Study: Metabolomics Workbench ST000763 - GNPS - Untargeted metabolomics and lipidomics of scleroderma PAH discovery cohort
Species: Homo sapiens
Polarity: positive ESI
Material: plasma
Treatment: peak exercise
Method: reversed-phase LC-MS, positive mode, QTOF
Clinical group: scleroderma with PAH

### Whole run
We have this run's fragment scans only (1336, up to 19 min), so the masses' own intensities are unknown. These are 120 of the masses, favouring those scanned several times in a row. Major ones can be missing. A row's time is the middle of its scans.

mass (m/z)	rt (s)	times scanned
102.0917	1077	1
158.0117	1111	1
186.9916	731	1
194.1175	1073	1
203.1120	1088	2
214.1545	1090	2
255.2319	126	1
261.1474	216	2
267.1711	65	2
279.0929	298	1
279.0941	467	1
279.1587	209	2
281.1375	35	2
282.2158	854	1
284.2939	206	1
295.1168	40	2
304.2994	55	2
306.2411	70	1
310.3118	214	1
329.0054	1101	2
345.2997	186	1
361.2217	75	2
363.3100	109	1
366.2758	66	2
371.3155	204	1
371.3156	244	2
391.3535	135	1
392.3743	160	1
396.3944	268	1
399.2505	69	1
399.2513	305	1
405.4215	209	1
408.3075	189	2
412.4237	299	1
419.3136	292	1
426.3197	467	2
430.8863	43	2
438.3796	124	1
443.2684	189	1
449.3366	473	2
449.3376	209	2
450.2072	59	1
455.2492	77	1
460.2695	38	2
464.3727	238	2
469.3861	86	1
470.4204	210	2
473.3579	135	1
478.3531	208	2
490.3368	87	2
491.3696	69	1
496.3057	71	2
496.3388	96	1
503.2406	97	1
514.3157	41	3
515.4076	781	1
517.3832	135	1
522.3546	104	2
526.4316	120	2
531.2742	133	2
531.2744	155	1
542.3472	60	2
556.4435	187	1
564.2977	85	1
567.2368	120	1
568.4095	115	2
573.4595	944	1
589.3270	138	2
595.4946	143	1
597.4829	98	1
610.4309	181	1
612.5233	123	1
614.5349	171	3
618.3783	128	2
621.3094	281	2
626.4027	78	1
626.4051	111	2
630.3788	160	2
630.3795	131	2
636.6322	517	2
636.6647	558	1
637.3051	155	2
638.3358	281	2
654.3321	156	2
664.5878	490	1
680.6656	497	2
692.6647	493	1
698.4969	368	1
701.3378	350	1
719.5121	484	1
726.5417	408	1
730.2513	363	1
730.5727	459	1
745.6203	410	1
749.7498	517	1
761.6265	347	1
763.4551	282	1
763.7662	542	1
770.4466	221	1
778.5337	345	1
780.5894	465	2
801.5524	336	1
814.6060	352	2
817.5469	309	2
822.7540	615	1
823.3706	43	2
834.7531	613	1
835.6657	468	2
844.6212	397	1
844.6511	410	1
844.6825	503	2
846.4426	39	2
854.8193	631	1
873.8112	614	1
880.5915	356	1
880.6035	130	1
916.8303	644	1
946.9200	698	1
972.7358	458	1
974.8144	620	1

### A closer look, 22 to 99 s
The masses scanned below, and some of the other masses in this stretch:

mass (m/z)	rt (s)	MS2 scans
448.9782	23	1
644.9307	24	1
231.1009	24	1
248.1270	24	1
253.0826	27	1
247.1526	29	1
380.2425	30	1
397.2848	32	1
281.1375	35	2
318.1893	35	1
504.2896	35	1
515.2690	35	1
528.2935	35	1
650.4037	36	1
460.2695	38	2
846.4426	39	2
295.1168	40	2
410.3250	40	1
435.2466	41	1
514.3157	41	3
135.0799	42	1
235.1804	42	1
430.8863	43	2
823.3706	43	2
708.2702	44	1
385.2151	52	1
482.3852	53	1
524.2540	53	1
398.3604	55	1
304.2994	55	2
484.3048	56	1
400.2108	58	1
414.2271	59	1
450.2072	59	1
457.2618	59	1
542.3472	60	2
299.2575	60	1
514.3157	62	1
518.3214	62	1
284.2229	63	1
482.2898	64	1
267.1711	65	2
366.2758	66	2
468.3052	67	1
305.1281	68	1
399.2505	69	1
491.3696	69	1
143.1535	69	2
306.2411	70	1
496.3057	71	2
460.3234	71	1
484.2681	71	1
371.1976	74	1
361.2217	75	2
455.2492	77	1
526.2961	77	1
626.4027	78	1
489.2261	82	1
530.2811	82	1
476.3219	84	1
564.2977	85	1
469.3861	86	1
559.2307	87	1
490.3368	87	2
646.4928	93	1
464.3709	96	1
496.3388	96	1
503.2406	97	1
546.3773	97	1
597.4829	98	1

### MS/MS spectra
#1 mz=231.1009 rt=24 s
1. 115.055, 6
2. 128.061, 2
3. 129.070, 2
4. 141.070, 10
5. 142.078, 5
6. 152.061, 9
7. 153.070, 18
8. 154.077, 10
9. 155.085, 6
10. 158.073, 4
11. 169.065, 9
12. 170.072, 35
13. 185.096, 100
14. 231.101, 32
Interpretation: Ion formula C14H15O3+; adduct and structure open. (p = 1.00). Likely class: Naphthalenes.
Peak assignments: 115.055 C9H7+ (C5H8O3 lost); 141.070 C11H9+ (C3H6O3 lost); 153.070 C12H9+ (C2H6O3 lost); 155.085 C12H11+ (C2H4O3 lost); 169.065 C12H9O+ (C2H6O2 lost); 185.096 C13H13O+ (CH2O2 lost); 231.101 C14H15O3+ precursor

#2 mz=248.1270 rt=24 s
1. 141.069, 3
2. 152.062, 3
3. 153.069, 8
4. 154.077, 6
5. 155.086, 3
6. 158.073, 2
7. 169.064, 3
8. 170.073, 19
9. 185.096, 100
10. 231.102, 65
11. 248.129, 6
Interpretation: Ion formula C14H18NO3+; adduct and structure open. (p = 1.00). Likely class: Naphthalenes.
Peak assignments: 153.069 C12H9+; 185.096 C13H13O+ (CH5NO2 lost); 231.102 C14H15O3+ (NH3 lost); 248.129 C14H18NO3+ precursor

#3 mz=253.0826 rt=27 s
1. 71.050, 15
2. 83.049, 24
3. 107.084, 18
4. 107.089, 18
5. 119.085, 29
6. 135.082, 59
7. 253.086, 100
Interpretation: Ion C14H14NaO3+, likely [M+Na]+ of C14H14O3; structure open. (p = 0.72). Likely class: Naphthalenes. This ion alone may not settle the call.
Peak assignments: 71.050 C4H7O+ (C10H7NaO2 lost); 83.049 C5H7O+ (C9H7NaO2 lost); 135.082 C9H11O+ (C5H3NaO2 lost); 253.086 C14H14NaO3+ precursor

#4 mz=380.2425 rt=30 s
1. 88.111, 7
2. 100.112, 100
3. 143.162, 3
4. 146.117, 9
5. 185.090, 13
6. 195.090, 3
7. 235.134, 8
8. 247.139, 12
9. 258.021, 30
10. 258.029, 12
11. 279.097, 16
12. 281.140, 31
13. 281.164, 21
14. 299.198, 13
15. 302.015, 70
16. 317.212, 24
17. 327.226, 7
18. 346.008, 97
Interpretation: Small ions: 100.112 C6H14N+, 88.111 C5H14N+.

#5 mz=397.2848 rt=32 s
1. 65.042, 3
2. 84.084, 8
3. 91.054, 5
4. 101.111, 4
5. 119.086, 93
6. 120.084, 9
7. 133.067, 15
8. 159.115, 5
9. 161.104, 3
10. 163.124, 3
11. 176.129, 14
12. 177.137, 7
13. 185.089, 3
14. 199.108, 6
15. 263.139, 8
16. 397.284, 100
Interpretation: Small ions: 119.086 C9H11+, 91.054 C7H7+.

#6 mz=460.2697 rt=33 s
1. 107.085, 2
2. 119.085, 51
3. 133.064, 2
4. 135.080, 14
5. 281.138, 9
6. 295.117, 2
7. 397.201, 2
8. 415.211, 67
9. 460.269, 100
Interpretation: Tentative composition C26H38NO6+. (p = 0.59).
Peak assignments: 119.085 C9H11+; 135.080 C9H11O+; 281.138 C15H21O5+ (C11H17NO lost); 415.211 C24H31O6+ (C2H7N lost); 460.269 C26H38NO6+ precursor

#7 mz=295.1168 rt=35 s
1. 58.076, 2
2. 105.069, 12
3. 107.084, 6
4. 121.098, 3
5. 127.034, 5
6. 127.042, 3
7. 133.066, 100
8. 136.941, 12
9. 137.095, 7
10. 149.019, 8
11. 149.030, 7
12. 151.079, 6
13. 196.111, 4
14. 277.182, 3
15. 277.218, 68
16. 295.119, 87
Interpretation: Ion C15H19O6+, likely [M+H]+ of C15H18O6; structure open. A better scan would help confirm this. (p = 0.71).
Peak assignments: 105.069 C8H9+ (C7H10O6 lost); 133.066 C9H9O+ (C6H10O5 lost); 295.119 C15H19O6+ precursor

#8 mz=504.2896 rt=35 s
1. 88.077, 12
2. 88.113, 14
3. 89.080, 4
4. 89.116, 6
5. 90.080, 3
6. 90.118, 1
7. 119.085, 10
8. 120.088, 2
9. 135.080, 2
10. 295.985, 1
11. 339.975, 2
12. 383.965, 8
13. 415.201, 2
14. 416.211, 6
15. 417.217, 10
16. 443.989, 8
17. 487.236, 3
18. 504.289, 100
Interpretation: Small ions: 119.085 C9H11+, 88.113 C5H14N+, 88.077 C4H10NO+.

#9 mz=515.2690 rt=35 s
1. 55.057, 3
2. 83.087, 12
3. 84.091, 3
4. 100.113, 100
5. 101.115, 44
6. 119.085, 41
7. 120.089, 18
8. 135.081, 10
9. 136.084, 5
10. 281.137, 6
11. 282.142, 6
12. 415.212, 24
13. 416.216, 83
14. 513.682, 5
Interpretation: Small ions: 119.085 C9H11+, 100.113 C6H14N+, 83.087 C6H11+.

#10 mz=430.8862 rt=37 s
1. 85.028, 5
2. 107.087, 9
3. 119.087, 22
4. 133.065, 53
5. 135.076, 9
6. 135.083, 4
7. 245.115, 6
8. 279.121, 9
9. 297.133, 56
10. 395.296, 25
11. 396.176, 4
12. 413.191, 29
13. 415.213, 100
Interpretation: Reads as inorganic or metal-containing ion. A better scan would help confirm this. (p = 0.57)

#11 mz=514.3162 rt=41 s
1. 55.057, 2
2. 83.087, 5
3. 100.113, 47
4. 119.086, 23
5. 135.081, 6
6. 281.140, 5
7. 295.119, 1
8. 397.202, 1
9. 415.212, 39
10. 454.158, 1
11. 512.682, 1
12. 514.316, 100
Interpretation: Small ions: 119.086 C9H11+, 100.113 C6H14N+. Candidate ion formulas, none certain: C30H44NO6+ 0.45.

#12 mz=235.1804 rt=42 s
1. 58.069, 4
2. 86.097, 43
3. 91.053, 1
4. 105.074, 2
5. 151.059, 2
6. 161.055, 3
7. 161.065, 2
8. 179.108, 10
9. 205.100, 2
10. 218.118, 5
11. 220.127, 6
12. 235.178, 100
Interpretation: Small ions: 86.097 C5H12N+. Candidate ion formulas, none certain: C14H23N2O+ 0.14.

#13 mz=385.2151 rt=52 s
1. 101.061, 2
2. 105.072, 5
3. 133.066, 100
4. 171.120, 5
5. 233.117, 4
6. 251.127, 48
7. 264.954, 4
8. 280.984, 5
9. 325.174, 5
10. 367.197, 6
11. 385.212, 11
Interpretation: Tentative composition C22H29N2O4+. A better scan would help confirm this. (p = 0.83).
Peak assignments: 133.066 C9H9O+; 233.117 C14H17O3+ (C8H12N2O lost); 251.127 C14H19O4+ (C8H10N2 lost); 385.212 C22H29N2O4+ precursor

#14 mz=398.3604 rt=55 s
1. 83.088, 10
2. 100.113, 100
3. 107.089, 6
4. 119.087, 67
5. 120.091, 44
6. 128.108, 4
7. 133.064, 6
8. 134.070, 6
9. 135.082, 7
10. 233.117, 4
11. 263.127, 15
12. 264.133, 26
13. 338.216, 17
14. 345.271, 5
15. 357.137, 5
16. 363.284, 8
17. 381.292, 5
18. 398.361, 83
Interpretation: Ion formula C24H48NO3+; adduct and structure open. (p = 0.98).
Peak assignments: 100.113 C6H14N+; 119.087 C9H11+; 128.108 C7H14NO+; 133.064 C9H9O+; 398.361 C24H48NO3+ precursor

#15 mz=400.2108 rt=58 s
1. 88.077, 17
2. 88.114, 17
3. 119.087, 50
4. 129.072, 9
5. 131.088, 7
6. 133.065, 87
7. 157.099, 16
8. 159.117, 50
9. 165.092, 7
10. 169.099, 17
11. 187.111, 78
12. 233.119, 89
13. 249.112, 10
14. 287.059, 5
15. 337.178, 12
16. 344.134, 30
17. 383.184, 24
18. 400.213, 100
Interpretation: Ion C23H30NO5+, likely [M+NH4]+ of C23H26O5; structure open. (p = 0.91).
Peak assignments: 119.087 C9H11+; 133.065 C9H9O+; 159.117 C12H15+; 165.092 C10H13O2+; 187.111 C13H15O+; 233.119 C14H17O3+ (C9H13NO2 lost); 249.112 C14H17O4+ (C9H13NO lost); 337.178 C22H25O3+ (CH5NO2 lost); 383.184 C23H27O5+ (NH3 lost); 400.213 C23H30NO5+ precursor

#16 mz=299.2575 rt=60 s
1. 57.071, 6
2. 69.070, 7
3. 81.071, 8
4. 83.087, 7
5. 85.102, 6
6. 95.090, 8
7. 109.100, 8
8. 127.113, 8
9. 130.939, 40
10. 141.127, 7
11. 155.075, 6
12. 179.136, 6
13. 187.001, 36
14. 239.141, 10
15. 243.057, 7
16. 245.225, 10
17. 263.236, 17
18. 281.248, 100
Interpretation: Ion formula C18H35O3+; adduct and structure open. (p = 1.00). Likely class: Fatty Acyls.
Structure candidates for C18H34O3 [M+H]+, most likely first: 0.12 10-Oxooctadecanoic acid, CCCCCCCCC(=O)CCCCCCCCC(=O)O; 0.06 9-Oxooctadecanoic acid, CCCCCCCCCC(=O)CCCCCCCC(=O)O; 0.06 FA 18:1+1O, CCCCCCCCC1OC1CCCCCCCC(=O)O; 0.06 11-Oxooctadecanoic acid, CCCCCCCC(=O)CCCCCCCCCC(=O)O; 0.04 8-oxo-octadecanoic acid, CCCCCCCCCCC(=O)CCCCCCC(=O)O; 0.66 other
Peak assignments: 57.071 C4H9+; 69.070 C5H9+; 81.071 C6H9+; 83.087 C6H11+; 85.102 C6H13+; 109.100 C8H13+ (C10H22O3 lost); 127.113 C8H15O+ (C10H20O2 lost); 141.127 C9H17O+ (C9H18O2 lost); 245.225 C18H29+ (3 H2O lost); 263.236 C18H31O+ (2 H2O lost); 281.248 C18H33O2+ (H2O lost)

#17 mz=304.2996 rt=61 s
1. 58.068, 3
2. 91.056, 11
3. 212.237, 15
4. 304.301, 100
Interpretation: Ion formula C21H38N+; adduct and structure open. (p = 0.98). Likely class: Benzene and substituted derivatives. A better scan would help confirm this.
Peak assignments: 212.237 C14H30N+ (C7H8 lost); 304.301 C21H38N+ precursor

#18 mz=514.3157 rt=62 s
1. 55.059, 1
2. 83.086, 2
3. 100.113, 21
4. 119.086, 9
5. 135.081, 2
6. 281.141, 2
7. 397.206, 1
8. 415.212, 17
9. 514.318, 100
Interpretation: Small ions: 119.086 C9H11+, 100.113 C6H14N+, 83.086 C6H11+. Candidate ion formulas, none certain: C30H44NO6+ 0.41.

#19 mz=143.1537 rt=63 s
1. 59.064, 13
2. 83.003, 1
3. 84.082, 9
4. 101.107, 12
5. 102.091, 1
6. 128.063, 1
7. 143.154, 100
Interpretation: Ion C8H19N2+, likely [M+H]+ of C8H18N2; structure open. (p = 0.87). Likely class: Organonitrogen compounds.
Structure candidates for C8H18N2 [M+H]+, most likely first: 0.06 N,N'-di(propan-2-yl)ethene-1,2-diamine, CC(C)NC=CNC(C)C; 0.06 N,N'-di(propan-2-yl)ethanimidamide, CC(=NC(C)C)NC(C)C; 0.88 other
Peak assignments: 84.082 C5H10N+ (C3H9N lost); 101.107 C5H13N2+ (C3H6 lost); 143.154 C8H19N2+ precursor

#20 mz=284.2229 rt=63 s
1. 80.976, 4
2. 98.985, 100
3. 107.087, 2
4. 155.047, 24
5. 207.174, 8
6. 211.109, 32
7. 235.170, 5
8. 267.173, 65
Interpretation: Ion formula C16H30NO3+; adduct and structure open. A better scan would help confirm this. Some main peaks are unassigned, so the spectrum may be mixed.

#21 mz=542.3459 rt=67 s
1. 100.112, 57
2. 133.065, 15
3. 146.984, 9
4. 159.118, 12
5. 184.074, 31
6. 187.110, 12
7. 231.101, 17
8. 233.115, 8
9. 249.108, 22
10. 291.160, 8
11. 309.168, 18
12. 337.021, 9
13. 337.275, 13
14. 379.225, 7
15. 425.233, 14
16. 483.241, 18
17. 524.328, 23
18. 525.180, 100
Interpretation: Small ions: 159.118 C12H15+, 100.112 C6H14N+.

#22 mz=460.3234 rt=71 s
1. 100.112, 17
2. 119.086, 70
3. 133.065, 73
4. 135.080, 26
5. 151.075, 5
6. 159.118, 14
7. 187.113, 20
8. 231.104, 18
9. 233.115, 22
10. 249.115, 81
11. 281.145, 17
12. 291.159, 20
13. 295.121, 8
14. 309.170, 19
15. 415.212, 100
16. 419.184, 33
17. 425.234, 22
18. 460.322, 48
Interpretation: Small ions: 159.118 C12H15+, 119.086 C9H11+, 100.112 C6H14N+.

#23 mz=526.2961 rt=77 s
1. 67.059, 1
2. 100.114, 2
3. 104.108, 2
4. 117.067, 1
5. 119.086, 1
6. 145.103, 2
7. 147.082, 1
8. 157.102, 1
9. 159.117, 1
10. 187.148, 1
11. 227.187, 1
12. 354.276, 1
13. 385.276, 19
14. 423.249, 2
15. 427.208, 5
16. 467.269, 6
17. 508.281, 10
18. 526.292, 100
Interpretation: Likely the lipid LPE 22:6 (C27H44NO7P, [M+H]+). (p = 0.82).
Peak assignments: 104.108 C5H14NO+; 119.086 C9H11+; 157.102 C12H13+; 159.117 C12H15+; 187.148 C14H19+; 385.276 C25H37O3+ (C2H8NO4P lost); 423.249 C20H40O7P+ (C7H5N lost); 508.281 C27H43NO6P+ (H2O lost); 526.292 C27H45NO7P+ precursor

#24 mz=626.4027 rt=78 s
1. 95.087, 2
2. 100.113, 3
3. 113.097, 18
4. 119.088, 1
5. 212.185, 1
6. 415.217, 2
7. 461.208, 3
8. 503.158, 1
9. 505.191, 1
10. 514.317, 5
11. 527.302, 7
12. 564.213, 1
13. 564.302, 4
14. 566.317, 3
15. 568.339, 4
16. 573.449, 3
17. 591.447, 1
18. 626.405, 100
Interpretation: Small ions: 113.097 C7H13O+, 100.113 C6H14N+.

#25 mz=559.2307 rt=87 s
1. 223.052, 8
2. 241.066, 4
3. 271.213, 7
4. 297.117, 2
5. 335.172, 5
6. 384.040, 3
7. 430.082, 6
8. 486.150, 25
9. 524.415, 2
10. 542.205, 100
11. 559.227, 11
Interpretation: Losses from the precursor: NH3 to 542.205. Candidate ion formulas, none certain: C29H34F3N4O2S+ 0.13.

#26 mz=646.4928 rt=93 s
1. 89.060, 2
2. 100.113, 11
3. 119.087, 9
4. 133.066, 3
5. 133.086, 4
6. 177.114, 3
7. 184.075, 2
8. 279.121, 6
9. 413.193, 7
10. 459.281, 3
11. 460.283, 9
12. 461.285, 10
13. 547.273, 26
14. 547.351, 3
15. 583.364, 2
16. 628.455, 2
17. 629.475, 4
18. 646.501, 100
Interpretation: Small ions: 119.087 C9H11+, 100.113 C6H14N+, 89.060 C4H9O2+.

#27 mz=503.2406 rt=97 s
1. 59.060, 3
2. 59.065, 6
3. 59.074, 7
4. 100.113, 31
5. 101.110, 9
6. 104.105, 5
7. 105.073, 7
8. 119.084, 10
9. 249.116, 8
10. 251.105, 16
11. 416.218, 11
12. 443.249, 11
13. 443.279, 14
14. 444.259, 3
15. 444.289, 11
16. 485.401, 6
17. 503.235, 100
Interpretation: Small ions: 100.113 C6H14N+, 59.060 C2H7N2+.

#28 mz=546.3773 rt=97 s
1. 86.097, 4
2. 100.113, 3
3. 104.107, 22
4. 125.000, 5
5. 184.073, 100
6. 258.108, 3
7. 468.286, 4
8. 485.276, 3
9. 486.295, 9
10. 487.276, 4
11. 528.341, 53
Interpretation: Small ions: 104.107 C5H14NO+. Candidate ion formulas, none certain: C32H52NO6+ 0.39.

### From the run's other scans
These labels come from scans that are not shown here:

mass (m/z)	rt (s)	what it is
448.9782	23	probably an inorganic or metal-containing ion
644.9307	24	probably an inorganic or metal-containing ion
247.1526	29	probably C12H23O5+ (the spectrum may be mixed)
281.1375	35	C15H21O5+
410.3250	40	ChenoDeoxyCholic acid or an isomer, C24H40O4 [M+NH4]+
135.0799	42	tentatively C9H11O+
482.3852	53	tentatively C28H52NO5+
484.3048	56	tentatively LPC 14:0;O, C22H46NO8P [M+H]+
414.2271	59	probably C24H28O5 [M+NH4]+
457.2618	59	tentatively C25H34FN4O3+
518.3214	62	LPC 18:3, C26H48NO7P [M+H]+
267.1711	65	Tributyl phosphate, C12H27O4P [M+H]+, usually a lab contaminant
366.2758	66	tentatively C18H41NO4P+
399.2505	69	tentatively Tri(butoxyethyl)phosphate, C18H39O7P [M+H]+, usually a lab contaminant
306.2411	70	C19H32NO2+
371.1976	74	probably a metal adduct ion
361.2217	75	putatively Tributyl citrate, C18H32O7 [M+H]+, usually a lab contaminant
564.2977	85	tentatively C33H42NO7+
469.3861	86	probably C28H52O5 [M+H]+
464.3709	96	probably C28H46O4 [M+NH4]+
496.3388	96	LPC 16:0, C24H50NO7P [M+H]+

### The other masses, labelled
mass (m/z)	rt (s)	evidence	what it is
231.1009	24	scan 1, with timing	probably [M+H]+ of the molecule that gives 253.0826 (C14H14O3)
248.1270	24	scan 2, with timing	probably [M+NH4]+ of the molecule that gives 253.0826 (C14H14O3)
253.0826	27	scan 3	probably C14H14O3 [M+Na]+
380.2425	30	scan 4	unassigned
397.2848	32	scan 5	unassigned
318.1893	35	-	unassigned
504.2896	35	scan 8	unassigned
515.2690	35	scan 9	unassigned
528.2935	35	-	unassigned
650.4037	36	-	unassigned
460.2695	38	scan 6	tentatively C26H38NO6+
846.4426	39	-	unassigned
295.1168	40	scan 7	probably C15H18O6 [M+H]+
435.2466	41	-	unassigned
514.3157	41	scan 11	unassigned
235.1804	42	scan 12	unassigned
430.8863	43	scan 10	probably an inorganic or metal-containing ion
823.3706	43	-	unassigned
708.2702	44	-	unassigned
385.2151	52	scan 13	tentatively C22H29N2O4+
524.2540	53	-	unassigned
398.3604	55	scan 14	C24H48NO3+
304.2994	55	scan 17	probably C21H38N+
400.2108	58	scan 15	probably C23H26O5 [M+NH4]+
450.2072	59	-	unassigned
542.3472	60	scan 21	unassigned
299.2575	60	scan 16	C18H35O3+
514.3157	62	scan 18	unassigned
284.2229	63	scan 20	probably C16H30NO3+ (the spectrum may be mixed)
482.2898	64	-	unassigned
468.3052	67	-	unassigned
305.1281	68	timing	probably [M+K]+ of the molecule that gives 267.1711 (Tributyl phosphate), usually a lab contaminant
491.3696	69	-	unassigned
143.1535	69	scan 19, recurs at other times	probably C8H18N2 [M+H]+ (perhaps background, or a peak's tail)
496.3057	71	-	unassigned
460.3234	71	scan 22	unassigned
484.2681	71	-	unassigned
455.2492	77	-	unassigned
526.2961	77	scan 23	likely LPE 22:6, C27H44NO7P [M+H]+
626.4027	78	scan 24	unassigned
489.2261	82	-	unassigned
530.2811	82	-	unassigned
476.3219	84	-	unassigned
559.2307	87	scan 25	unassigned
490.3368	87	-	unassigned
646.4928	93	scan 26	unassigned
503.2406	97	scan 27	unassigned
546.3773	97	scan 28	unassigned
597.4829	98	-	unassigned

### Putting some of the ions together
- At 27 s, 3 masses probably come from one molecule, C14H14O3: 253.0826 [M+Na]+, 231.1009 [M+H]+ and 248.1270 [M+NH4]+.
- At 65 s, 2 masses probably come from one molecule, Tributyl phosphate (C12H27O4P), usually a lab contaminant: 267.1711 [M+H]+ and 305.1281 [M+K]+.